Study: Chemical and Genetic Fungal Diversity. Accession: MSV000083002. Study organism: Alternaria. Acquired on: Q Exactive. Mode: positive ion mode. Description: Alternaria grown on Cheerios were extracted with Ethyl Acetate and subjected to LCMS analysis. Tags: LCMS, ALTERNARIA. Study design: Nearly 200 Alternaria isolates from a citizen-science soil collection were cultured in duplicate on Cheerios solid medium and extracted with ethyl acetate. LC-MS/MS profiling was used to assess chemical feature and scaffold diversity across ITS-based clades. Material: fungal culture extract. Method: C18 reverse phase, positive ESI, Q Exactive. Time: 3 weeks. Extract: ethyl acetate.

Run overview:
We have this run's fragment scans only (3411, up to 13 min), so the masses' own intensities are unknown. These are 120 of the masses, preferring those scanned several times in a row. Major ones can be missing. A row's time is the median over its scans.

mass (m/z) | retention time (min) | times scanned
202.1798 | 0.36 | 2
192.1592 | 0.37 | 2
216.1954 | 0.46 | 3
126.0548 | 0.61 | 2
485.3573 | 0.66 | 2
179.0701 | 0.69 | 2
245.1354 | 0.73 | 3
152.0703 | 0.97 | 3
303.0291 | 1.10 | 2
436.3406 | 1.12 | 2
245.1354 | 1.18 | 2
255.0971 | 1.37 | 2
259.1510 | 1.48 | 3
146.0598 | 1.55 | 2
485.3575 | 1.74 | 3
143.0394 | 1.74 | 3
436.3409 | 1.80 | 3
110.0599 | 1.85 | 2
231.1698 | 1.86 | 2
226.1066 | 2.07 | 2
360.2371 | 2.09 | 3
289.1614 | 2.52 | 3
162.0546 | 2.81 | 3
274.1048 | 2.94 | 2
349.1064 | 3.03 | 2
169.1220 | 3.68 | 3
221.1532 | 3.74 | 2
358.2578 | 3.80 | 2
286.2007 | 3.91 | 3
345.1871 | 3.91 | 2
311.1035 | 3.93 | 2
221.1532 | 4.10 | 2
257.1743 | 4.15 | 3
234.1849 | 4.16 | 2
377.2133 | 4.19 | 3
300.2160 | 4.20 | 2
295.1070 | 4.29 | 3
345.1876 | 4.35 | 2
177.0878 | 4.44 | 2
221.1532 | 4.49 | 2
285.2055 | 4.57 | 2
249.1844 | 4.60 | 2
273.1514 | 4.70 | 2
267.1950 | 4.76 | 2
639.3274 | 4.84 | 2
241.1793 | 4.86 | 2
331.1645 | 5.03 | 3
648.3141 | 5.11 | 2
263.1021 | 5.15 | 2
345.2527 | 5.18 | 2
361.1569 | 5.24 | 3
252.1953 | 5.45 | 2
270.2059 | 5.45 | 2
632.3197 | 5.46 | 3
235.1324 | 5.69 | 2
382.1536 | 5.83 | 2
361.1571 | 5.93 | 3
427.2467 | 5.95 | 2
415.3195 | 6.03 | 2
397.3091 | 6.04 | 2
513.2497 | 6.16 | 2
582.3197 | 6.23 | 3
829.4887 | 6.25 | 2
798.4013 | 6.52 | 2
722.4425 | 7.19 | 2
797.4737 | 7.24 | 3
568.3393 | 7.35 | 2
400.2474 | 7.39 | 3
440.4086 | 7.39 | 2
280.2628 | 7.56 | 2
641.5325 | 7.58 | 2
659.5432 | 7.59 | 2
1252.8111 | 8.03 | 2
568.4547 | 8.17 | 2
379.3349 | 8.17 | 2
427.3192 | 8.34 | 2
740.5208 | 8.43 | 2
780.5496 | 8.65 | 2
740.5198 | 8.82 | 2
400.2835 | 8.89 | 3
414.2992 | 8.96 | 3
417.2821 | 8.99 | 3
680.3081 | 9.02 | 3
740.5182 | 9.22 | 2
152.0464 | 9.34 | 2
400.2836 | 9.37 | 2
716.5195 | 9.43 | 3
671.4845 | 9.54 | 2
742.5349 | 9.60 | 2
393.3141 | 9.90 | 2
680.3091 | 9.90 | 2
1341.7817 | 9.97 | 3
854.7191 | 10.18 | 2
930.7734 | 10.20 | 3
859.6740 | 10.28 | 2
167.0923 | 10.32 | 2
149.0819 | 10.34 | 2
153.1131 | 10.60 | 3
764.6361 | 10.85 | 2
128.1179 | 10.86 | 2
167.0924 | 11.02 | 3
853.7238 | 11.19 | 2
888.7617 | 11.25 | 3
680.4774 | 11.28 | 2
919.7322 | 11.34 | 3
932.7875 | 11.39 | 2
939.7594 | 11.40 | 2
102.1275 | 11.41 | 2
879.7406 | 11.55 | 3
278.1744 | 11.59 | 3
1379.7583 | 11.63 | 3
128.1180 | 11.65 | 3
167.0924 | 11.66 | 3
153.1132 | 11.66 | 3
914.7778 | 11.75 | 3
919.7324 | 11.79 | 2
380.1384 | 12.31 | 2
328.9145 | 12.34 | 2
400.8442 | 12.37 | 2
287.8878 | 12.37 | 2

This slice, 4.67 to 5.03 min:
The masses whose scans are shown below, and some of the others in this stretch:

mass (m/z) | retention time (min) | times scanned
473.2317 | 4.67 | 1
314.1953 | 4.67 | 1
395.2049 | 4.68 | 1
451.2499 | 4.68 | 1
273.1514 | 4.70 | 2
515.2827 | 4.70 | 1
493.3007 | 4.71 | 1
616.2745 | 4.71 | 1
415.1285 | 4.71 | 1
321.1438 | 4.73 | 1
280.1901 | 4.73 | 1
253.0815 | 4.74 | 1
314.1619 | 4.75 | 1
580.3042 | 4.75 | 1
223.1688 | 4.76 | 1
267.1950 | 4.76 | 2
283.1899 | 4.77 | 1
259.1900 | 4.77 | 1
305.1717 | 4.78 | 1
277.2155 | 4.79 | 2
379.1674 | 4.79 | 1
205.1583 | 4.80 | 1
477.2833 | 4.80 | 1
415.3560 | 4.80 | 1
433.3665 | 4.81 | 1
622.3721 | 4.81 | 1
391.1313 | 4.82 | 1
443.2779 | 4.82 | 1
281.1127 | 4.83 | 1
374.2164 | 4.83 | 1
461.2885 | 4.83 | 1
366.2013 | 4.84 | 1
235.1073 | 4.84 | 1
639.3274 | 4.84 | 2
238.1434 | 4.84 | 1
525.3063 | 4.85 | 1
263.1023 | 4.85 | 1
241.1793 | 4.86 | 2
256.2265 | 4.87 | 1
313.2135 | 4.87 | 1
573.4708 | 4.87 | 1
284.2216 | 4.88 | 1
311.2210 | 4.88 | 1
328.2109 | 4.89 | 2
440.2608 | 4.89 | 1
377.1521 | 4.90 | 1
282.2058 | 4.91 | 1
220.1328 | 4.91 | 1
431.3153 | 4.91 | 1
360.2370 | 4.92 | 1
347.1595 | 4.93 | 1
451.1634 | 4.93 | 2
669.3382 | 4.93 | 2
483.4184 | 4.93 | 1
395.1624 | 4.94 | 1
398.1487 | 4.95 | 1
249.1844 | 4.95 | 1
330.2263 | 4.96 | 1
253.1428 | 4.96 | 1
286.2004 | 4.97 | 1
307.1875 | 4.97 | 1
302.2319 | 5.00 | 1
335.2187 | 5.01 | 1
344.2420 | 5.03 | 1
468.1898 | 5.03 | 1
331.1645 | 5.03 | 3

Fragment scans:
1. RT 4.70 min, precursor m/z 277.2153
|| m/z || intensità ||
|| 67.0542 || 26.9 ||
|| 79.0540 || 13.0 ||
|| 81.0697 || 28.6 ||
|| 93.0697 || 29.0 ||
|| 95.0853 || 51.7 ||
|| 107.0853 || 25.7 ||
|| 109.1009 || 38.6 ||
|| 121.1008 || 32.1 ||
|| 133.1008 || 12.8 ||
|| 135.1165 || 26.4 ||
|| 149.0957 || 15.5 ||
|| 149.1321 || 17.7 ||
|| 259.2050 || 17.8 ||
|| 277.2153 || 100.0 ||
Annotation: Composition C18H29O2+; not identified further.
Peak formulas, by exact mass: 277.2153 = C18H29O2+ precursor; 259.2050 = C18H27O+; 149.1321 = C11H17+; 149.0957 = C10H13O+; 135.1165 = C10H15+; 133.1008 = C10H13+; 121.1008 = C9H13+; 109.1009 = C8H13+; 107.0853 = C8H11+; 95.0853 = C7H11+; 93.0697 = C7H9+; 81.0697 = C6H9+; 79.0540 = C6H7+; 67.0542 = C5H7+

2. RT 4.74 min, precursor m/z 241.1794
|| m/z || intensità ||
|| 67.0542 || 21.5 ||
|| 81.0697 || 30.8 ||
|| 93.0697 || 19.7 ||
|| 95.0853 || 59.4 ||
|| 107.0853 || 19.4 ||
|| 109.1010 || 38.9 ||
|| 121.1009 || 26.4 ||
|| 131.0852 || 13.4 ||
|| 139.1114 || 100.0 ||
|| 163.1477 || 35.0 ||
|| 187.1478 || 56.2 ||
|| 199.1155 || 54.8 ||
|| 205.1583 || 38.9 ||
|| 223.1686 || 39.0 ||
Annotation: Composition C14H25O3+; not identified further.
Peak formulas, by exact mass: 223.1686 = C14H23O2+; 205.1583 = C14H21O+; 187.1478 = C14H19+; 163.1477 = C12H19+; 139.1114 = C9H15O+; 131.0852 = C10H11+; 121.1009 = C9H13+; 109.1010 = C8H13+; 107.0853 = C8H11+; 95.0853 = C7H11+; 93.0697 = C7H9+; 81.0697 = C6H9+; 67.0542 = C5H7+

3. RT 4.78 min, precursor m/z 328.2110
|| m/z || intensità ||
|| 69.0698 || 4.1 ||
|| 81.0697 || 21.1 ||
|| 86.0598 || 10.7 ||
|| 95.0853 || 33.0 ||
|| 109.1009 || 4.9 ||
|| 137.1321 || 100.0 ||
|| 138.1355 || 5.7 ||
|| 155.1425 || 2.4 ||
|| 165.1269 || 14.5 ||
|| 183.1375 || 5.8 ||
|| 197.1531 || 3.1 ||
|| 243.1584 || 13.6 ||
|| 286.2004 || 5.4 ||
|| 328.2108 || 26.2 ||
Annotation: Composition C17H30NO5+; not identified further.
Peak formulas, by exact mass: 328.2108 = C17H30NO5+ precursor; 286.2004 = C15H28NO4+; 243.1584 = C13H23O4+; 183.1375 = C11H19O2+; 165.1269 = C11H17O+; 137.1321 = C10H17+; 109.1009 = C8H13+; 95.0853 = C7H11+; 86.0598 = C4H8NO+; 81.0697 = C6H9+; 69.0698 = C5H9+

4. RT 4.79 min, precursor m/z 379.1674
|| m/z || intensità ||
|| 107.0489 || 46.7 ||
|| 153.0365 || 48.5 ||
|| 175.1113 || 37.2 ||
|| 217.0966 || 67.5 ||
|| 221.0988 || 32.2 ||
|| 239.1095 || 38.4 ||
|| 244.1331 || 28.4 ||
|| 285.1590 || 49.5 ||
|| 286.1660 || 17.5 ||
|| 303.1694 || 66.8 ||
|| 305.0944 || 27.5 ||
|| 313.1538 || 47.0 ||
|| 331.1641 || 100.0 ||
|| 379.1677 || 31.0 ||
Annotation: Ion C19H27N2O4S+, likely [M+H]+ of C19H26N2O4S; structure open. Class: Carboxylic acids and derivatives.
Peak formulas, by exact mass: 379.1677 = C19H27N2O4S+ precursor; 331.1641 = C18H23N2O4+; 313.1538 = C18H21N2O3+; 305.0944 = C15H17N2O3S+; 303.1694 = C17H23N2O3+; 286.1660 = C17H22N2O2+•; 285.1590 = C17H21N2O2+; 244.1331 = C15H18NO2+; 239.1095 = C13H19O2S+; 221.0988 = C13H17OS+; 217.0966 = C12H13N2O2+; 175.1113 = C12H15O+; 153.0365 = C8H9OS+; 107.0489 = C7H7O+

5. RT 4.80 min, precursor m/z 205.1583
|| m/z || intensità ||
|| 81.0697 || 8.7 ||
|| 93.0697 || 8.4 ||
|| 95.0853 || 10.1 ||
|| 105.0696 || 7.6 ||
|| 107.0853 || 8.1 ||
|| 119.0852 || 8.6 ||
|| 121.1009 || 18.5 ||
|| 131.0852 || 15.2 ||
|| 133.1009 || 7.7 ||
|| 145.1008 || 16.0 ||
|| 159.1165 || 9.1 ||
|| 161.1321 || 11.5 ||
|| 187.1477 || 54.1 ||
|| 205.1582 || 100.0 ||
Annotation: Composition C14H21O+; not identified further.
Peak formulas, by exact mass: 205.1582 = C14H21O+ precursor; 187.1477 = C14H19+; 161.1321 = C12H17+; 159.1165 = C12H15+; 145.1008 = C11H13+; 133.1009 = C10H13+; 131.0852 = C10H11+; 121.1009 = C9H13+; 119.0852 = C9H11+; 107.0853 = C8H11+; 105.0696 = C8H9+; 95.0853 = C7H11+; 93.0697 = C7H9+; 81.0697 = C6H9+

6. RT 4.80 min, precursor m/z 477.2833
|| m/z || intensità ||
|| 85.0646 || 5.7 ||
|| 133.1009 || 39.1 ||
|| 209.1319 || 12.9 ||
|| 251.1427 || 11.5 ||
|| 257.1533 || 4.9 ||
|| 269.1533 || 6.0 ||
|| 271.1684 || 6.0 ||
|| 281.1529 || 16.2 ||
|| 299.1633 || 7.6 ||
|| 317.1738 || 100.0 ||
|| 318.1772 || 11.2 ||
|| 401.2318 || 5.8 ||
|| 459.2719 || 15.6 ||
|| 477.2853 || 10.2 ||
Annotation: Composition C27H41O7+; not identified further.
Peak formulas, by exact mass: 477.2853 = C27H41O7+ precursor; 459.2719 = C27H39O6+; 401.2318 = C24H33O5+; 317.1738 = C19H25O4+; 299.1633 = C19H23O3+; 271.1684 = C18H23O2+; 269.1533 = C18H21O2+; 257.1533 = C17H21O2+; 251.1427 = C18H19O+; 209.1319 = C16H17+; 133.1009 = C10H13+; 85.0646 = C5H9O+

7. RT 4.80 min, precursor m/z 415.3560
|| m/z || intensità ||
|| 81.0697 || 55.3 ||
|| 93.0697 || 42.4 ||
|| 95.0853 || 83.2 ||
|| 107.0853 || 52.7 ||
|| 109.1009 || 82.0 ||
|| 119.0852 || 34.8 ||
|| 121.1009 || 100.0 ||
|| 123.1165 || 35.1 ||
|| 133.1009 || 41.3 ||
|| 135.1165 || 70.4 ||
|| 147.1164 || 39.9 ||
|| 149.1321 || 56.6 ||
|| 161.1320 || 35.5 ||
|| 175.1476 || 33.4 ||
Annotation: Level 3: related to the [M+H-H2O]+ ion of 24(S)-hydroxycholesterol, CC(C)C(O)CCC(C)C1CCC2C3CC=C4CC(O)CCC4(C)C3CCC12C, with +CH2O (+30.0106 Da). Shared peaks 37, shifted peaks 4. That gives C28H47O2+.
Peak formulas, by exact mass: 175.1476 = C13H19+; 161.1320 = C12H17+; 149.1321 = C11H17+; 147.1164 = C11H15+; 135.1165 = C10H15+; 133.1009 = C10H13+; 123.1165 = C9H15+; 121.1009 = C9H13+; 119.0852 = C9H11+; 109.1009 = C8H13+; 107.0853 = C8H11+; 95.0853 = C7H11+; 93.0697 = C7H9+; 81.0697 = C6H9+

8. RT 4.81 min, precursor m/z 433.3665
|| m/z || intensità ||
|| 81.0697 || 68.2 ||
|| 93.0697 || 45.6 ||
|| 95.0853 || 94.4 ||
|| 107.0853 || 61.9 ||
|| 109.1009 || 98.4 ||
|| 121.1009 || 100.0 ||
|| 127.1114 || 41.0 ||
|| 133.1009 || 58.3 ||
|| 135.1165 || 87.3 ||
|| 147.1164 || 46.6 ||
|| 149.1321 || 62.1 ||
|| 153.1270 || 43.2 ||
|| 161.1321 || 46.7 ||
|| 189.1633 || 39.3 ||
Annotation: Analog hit: Panaxatriol | CC1(C)CCCC(C)(C2CCC3(C)C2C(O)CC2C4(C)CCC(O)C(C)(C)C4C(O)CC23C)O1 | [M+H]+ | delta -44.0262 | -C2H4O. 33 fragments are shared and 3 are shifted. Likely C28H48O3, observed as [M+H]+. Treat the relationship as a lead only.
Peak formulas, by exact mass: 189.1633 = C14H21+; 161.1321 = C12H17+; 149.1321 = C11H17+; 147.1164 = C11H15+; 135.1165 = C10H15+; 133.1009 = C10H13+; 127.1114 = C8H15O+; 121.1009 = C9H13+; 109.1009 = C8H13+; 107.0853 = C8H11+; 95.0853 = C7H11+; 93.0697 = C7H9+; 81.0697 = C6H9+

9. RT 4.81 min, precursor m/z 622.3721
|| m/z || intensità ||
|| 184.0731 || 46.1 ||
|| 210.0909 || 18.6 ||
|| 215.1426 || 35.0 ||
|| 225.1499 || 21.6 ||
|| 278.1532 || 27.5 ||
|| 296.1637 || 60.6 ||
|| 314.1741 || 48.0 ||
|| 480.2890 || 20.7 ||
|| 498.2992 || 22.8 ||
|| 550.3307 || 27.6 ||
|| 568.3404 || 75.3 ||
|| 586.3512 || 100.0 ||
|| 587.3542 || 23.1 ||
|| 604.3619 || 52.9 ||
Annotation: Losses from the precursor: H2O to 604.3619, 2 H2O to 586.3512, 3 H2O to 568.3404.

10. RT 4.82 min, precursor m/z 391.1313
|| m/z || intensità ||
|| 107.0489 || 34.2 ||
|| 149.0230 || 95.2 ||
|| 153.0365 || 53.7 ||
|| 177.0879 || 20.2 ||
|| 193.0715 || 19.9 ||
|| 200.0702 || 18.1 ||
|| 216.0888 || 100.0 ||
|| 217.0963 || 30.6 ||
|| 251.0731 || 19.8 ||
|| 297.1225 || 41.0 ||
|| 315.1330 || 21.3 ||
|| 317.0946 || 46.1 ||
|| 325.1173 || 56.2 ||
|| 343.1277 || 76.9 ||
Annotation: Likely metal adduct ion.

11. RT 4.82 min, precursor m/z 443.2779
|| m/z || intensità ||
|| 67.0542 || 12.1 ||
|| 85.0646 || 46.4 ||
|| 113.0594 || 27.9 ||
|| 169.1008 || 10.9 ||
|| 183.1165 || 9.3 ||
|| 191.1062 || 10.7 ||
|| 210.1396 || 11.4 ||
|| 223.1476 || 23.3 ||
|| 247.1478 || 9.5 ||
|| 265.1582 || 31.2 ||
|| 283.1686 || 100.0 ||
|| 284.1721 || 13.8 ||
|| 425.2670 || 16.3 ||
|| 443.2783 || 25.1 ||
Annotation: Composition C27H39O5+; not identified further. Class: Steroids and steroid derivatives.
Peak formulas, by exact mass: 443.2783 = C27H39O5+ precursor; 425.2670 = C27H37O4+; 283.1686 = C19H23O2+; 265.1582 = C19H21O+; 223.1476 = C17H19+; 210.1396 = C16H18+•; 191.1062 = C12H15O2+; 183.1165 = C14H15+; 169.1008 = C13H13+; 113.0594 = C6H9O2+; 85.0646 = C5H9O+; 67.0542 = C5H7+

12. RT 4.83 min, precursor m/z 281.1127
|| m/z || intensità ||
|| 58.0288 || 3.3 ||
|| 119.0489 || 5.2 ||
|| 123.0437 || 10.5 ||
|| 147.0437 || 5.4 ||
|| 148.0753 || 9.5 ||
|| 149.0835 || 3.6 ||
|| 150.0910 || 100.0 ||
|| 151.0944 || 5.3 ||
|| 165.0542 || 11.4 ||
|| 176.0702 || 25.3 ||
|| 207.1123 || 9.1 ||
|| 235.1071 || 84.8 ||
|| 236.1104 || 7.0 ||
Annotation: Ion C13H17N2O5+, likely [M+H]+ of C13H16N2O5; structure open.
Peak formulas, by exact mass: 235.1071 = C12H15N2O3+; 207.1123 = C11H15N2O2+; 176.0702 = C10H10NO2+; 165.0542 = C9H9O3+; 150.0910 = C9H12NO+; 148.0753 = C9H10NO+; 147.0437 = C9H7O2+; 123.0437 = C7H7O2+; 119.0489 = C8H7O+

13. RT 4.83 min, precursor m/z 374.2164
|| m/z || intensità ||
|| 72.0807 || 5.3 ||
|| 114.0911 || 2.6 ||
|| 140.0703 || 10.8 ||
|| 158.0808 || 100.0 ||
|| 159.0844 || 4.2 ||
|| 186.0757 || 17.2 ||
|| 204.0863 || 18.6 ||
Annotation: Composition C18H32NO7+; not identified further.
Peak formulas, by exact mass: 204.0863 = C8H14NO5+; 186.0757 = C8H12NO4+; 158.0808 = C7H12NO3+; 140.0703 = C7H10NO2+; 72.0807 = C4H10N+

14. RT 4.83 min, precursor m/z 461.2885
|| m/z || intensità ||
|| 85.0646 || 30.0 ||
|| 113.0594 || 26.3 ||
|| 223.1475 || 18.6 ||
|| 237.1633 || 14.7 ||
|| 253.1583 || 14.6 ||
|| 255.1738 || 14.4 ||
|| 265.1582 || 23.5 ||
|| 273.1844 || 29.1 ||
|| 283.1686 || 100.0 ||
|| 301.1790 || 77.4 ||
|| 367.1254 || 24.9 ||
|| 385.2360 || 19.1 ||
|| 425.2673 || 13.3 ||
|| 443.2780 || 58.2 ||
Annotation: Composition C27H41O6+; not identified further.
Peak formulas, by exact mass: 443.2780 = C27H39O5+; 425.2673 = C27H37O4+; 385.2360 = C24H33O4+; 301.1790 = C19H25O3+; 283.1686 = C19H23O2+; 273.1844 = C18H25O2+; 255.1738 = C18H23O+; 253.1583 = C18H21O+; 237.1633 = C18H21+; 223.1475 = C17H19+; 113.0594 = C6H9O2+; 85.0646 = C5H9O+

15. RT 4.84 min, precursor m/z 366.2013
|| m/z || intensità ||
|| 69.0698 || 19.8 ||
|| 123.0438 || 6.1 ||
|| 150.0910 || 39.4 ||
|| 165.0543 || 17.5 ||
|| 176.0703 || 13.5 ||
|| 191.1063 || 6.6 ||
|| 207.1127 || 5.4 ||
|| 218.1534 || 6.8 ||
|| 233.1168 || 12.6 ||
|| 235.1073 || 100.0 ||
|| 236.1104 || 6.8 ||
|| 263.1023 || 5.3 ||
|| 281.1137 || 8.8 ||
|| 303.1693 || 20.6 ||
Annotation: Ion C18H28N3O5+, likely [M+NH4]+ of C18H24N2O5; structure open.
Peak formulas, by exact mass: 303.1693 = C17H23N2O3+; 263.1023 = C13H15N2O4+; 235.1073 = C12H15N2O3+; 233.1168 = C14H17O3+; 218.1534 = C14H20NO+; 207.1127 = C11H15N2O2+; 191.1063 = C12H15O2+; 176.0703 = C10H10NO2+; 165.0543 = C9H9O3+; 150.0910 = C9H12NO+; 123.0438 = C7H7O2+; 69.0698 = C5H9+

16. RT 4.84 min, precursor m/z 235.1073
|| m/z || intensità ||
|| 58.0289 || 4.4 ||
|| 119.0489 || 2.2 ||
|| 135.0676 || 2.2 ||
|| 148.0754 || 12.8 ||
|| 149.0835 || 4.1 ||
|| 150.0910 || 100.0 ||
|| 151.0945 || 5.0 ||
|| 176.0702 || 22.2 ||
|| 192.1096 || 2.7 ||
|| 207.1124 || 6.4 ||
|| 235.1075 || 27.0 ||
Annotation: Composition C12H15N2O3+; not identified further.
Peak formulas, by exact mass: 235.1075 = C12H15N2O3+ precursor; 207.1124 = C11H15N2O2+; 176.0702 = C10H10NO2+; 150.0910 = C9H12NO+; 148.0754 = C9H10NO+; 58.0289 = C2H4NO+

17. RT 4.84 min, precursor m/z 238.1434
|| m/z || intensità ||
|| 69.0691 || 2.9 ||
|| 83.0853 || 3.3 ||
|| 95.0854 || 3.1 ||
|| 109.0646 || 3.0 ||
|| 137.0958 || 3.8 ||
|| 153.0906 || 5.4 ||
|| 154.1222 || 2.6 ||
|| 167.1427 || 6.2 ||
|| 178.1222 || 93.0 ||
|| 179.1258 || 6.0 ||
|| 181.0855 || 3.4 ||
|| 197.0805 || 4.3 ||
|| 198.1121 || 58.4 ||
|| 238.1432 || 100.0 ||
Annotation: Composition C13H20NO3+; not identified further.
Peak formulas, by exact mass: 238.1432 = C13H20NO3+ precursor; 198.1121 = C10H16NO3+; 178.1222 = C11H16NO+; 167.1427 = C11H19O+; 153.0906 = C9H13O2+; 137.0958 = C9H13O+

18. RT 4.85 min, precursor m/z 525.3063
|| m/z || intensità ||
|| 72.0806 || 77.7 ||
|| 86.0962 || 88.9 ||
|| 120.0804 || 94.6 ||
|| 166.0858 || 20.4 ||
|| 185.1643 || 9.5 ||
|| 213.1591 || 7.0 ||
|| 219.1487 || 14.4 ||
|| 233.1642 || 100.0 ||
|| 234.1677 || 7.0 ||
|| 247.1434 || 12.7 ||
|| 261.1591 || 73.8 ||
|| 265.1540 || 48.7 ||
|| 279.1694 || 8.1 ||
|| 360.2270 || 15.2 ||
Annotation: Ion C29H41N4O5+, likely [M+H]+ of C29H40N4O5; structure open.
Peak formulas, by exact mass: 360.2270 = C20H30N3O3+; 279.1694 = C15H23N2O3+; 265.1540 = C14H21N2O3+; 261.1591 = C15H21N2O2+; 247.1434 = C14H19N2O2+; 233.1642 = C14H21N2O+; 219.1487 = C13H19N2O+; 213.1591 = C11H21N2O2+; 185.1643 = C10H21N2O+; 166.0858 = C9H12NO2+; 120.0804 = C8H10N+; 86.0962 = C5H12N+; 72.0806 = C4H10N+

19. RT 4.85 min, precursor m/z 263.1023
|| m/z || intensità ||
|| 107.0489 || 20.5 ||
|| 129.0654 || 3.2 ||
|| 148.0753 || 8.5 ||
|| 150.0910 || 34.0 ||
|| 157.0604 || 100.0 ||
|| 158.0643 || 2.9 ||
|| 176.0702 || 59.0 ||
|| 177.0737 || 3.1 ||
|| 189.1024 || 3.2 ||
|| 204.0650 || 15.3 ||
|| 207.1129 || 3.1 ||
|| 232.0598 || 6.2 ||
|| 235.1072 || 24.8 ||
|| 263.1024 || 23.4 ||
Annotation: Composition C13H15N2O4+; not identified further.
Peak formulas, by exact mass: 263.1024 = C13H15N2O4+ precursor; 235.1072 = C12H15N2O3+; 232.0598 = C12H10NO4+; 204.0650 = C11H10NO3+; 176.0702 = C10H10NO2+; 157.0604 = C6H9N2O3+; 150.0910 = C9H12NO+; 148.0753 = C9H10NO+; 107.0489 = C7H7O+

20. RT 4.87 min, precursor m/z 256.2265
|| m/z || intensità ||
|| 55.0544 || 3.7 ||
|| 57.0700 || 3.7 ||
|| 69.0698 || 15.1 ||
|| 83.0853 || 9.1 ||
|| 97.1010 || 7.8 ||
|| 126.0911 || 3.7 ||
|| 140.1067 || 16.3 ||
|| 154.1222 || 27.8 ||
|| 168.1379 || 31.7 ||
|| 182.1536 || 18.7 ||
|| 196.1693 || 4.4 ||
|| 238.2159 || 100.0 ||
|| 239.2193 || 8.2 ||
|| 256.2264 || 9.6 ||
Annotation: Ion C15H30NO2+, likely [M+H]+ of C15H29NO2; structure open.
Peak formulas, by exact mass: 256.2264 = C15H30NO2+ precursor; 238.2159 = C15H28NO+; 196.1693 = C12H22NO+; 182.1536 = C11H20NO+; 168.1379 = C10H18NO+; 154.1222 = C9H16NO+; 140.1067 = C8H14NO+; 97.1010 = C7H13+; 83.0853 = C6H11+; 69.0698 = C5H9+

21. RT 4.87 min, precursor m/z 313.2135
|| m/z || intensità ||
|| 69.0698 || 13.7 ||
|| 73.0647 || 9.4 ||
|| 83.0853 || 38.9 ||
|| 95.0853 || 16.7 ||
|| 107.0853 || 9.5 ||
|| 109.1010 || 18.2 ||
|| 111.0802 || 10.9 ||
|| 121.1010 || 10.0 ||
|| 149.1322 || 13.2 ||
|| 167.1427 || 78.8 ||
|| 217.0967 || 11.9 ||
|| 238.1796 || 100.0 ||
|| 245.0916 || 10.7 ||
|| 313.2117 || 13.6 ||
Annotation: Fragments with one fitting formula: 167.1427 C11H19O+, 149.1322 C11H17+, 121.1010 C9H13+, 111.0802 C7H11O+, 109.1010 C8H13+, 107.0853 C8H11+, 95.0853 C7H11+, 83.0853 C6H11+, 73.0647 C4H9O+, 69.0698 C5H9+.

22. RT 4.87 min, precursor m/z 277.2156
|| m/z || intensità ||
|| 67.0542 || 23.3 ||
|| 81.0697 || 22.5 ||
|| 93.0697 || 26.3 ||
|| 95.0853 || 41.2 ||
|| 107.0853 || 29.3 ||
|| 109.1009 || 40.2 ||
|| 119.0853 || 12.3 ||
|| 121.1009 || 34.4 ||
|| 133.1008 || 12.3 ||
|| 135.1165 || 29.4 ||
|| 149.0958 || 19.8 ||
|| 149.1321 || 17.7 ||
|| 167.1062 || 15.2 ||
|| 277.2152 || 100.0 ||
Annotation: Composition C18H29O2+; not identified further.
Peak formulas, by exact mass: 277.2152 = C18H29O2+ precursor; 167.1062 = C10H15O2+; 149.1321 = C11H17+; 149.0958 = C10H13O+; 135.1165 = C10H15+; 133.1008 = C10H13+; 121.1009 = C9H13+; 119.0853 = C9H11+; 109.1009 = C8H13+; 107.0853 = C8H11+; 95.0853 = C7H11+; 93.0697 = C7H9+; 81.0697 = C6H9+; 67.0542 = C5H7+

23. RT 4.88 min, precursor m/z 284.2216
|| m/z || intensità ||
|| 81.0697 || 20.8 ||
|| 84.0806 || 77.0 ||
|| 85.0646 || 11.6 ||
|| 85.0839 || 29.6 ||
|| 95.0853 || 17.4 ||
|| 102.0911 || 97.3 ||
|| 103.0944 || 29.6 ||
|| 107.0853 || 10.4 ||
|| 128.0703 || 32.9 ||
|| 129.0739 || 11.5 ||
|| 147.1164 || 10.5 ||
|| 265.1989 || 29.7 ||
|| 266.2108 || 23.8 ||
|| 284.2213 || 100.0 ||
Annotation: Composition C16H30NO3+; not identified further.
Peak formulas, by exact mass: 284.2213 = C16H30NO3+ precursor; 266.2108 = C16H28NO2+; 147.1164 = C11H15+; 128.0703 = C6H10NO2+; 107.0853 = C8H11+; 102.0911 = C5H12NO+; 95.0853 = C7H11+; 85.0646 = C5H9O+; 84.0806 = C5H10N+; 81.0697 = C6H9+

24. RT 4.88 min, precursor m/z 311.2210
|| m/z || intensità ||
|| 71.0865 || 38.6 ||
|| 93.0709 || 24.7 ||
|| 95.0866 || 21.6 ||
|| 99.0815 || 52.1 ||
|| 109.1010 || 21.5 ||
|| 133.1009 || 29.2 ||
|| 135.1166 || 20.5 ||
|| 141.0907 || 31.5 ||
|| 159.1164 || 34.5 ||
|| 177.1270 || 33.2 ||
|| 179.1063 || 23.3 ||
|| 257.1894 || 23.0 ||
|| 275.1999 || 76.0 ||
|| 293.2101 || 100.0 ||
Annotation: Composition C18H31O4+; not identified further.
Peak formulas, by exact mass: 293.2101 = C18H29O3+; 275.1999 = C18H27O2+; 257.1894 = C18H25O+; 179.1063 = C11H15O2+; 177.1270 = C12H17O+; 159.1164 = C12H15+; 141.0907 = C8H13O2+; 135.1166 = C10H15+; 133.1009 = C10H13+; 109.1010 = C8H13+

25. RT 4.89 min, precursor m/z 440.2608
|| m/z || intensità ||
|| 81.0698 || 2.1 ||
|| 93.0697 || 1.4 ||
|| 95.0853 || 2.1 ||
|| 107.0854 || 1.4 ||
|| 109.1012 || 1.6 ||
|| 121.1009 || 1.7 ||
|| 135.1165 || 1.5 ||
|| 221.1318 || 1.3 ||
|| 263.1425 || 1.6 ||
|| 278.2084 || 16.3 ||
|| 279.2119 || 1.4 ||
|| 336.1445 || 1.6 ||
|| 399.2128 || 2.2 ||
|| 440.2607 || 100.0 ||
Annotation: Tentative composition C21H39NNaO7+. This scan alone may not settle the call.
Peak formulas, by exact mass: 440.2607 = C21H39NNaO7+ precursor; 278.2084 = C15H29NNaO2+; 221.1318 = C17H17+; 135.1165 = C10H15+; 121.1009 = C9H13+; 109.1012 = C8H13+; 107.0854 = C8H11+; 95.0853 = C7H11+; 93.0697 = C7H9+; 81.0698 = C6H9+

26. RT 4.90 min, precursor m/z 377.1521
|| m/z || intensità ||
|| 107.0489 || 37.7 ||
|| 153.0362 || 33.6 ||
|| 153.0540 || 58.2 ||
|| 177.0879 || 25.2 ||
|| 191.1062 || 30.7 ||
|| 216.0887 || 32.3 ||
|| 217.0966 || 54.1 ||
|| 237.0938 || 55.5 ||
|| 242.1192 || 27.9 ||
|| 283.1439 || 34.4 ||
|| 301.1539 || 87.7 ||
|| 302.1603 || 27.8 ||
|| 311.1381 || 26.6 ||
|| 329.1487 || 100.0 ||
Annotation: Likely metal adduct ion.

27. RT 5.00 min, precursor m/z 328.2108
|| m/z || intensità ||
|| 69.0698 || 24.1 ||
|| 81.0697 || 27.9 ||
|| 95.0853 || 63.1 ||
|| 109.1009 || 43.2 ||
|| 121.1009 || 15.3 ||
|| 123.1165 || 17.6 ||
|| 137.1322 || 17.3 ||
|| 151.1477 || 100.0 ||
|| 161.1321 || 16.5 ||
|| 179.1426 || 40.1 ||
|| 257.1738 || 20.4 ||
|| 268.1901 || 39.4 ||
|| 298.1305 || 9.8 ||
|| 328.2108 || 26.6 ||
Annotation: Composition C17H30NO5+; not identified further.
Peak formulas, by exact mass: 328.2108 = C17H30NO5+ precursor; 268.1901 = C15H26NO3+; 257.1738 = C14H25O4+; 179.1426 = C12H19O+; 161.1321 = C12H17+; 151.1477 = C11H19+; 137.1322 = C10H17+; 123.1165 = C9H15+; 121.1009 = C9H13+; 109.1009 = C8H13+; 95.0853 = C7H11+; 81.0697 = C6H9+; 69.0698 = C5H9+

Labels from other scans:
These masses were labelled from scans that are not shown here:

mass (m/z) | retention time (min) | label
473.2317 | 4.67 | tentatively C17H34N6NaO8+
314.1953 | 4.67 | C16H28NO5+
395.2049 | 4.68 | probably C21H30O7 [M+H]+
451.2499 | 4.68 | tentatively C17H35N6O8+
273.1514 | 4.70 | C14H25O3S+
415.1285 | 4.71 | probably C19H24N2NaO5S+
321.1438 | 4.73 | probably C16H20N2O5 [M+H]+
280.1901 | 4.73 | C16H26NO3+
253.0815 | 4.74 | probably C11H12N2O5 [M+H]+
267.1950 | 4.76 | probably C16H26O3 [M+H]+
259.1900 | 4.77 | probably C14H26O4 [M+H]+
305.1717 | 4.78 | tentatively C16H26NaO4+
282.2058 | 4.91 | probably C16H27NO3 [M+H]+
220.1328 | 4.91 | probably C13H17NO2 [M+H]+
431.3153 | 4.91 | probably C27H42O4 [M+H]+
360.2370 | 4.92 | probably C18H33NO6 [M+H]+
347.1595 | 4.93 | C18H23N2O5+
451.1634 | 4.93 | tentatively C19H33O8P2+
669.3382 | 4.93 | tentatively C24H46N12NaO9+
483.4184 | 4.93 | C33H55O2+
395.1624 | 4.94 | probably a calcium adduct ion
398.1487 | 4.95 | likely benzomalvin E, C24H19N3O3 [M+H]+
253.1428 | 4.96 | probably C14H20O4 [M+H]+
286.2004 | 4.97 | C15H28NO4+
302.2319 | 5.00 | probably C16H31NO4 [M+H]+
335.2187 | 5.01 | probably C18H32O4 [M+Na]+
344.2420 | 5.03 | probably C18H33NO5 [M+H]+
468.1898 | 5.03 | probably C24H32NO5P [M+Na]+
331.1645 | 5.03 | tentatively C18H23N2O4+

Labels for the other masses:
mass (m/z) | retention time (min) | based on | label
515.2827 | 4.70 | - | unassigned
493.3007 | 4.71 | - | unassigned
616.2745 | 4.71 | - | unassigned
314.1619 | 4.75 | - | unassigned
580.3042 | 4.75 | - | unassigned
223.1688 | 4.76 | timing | probably [M+H-2H2O]+ of the molecule that gives 259.1900 (C14H26O4)
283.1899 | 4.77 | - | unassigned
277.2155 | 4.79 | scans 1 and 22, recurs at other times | C18H29O2+ (perhaps background, or a peak's tail)
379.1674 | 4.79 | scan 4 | probably C19H26N2O4S [M+H]+
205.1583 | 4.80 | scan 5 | C14H21O+
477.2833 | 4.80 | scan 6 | C27H41O7+
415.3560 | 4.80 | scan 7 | C28H47O2+
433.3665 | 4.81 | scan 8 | probably C28H48O3 [M+H]+
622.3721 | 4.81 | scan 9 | unassigned
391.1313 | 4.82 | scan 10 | probably a metal adduct ion
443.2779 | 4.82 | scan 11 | C27H39O5+
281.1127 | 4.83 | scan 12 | probably C13H16N2O5 [M+H]+
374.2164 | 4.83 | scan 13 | C18H32NO7+
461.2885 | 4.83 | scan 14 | C27H41O6+
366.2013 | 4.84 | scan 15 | probably C18H24N2O5 [M+NH4]+
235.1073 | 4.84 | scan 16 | C12H15N2O3+
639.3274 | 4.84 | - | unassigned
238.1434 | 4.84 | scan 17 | C13H20NO3+
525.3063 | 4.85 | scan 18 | probably C29H40N4O5 [M+H]+
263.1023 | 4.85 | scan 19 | C13H15N2O4+
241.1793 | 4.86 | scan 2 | C14H25O3+
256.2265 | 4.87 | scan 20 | probably C15H29NO2 [M+H]+
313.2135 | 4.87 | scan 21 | unassigned
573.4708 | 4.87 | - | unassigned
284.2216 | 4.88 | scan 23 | C16H30NO3+
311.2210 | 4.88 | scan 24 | C18H31O4+
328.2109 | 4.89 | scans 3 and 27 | C17H30NO5+
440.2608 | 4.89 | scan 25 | tentatively C21H39NNaO7+
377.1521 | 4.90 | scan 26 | probably a metal adduct ion
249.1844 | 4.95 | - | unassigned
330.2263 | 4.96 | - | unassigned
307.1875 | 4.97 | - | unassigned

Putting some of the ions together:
- At 4.77 min, 2 masses probably come from one molecule, C14H26O4: 259.1900 [M+H]+ and 223.1688 [M+H-2H2O]+.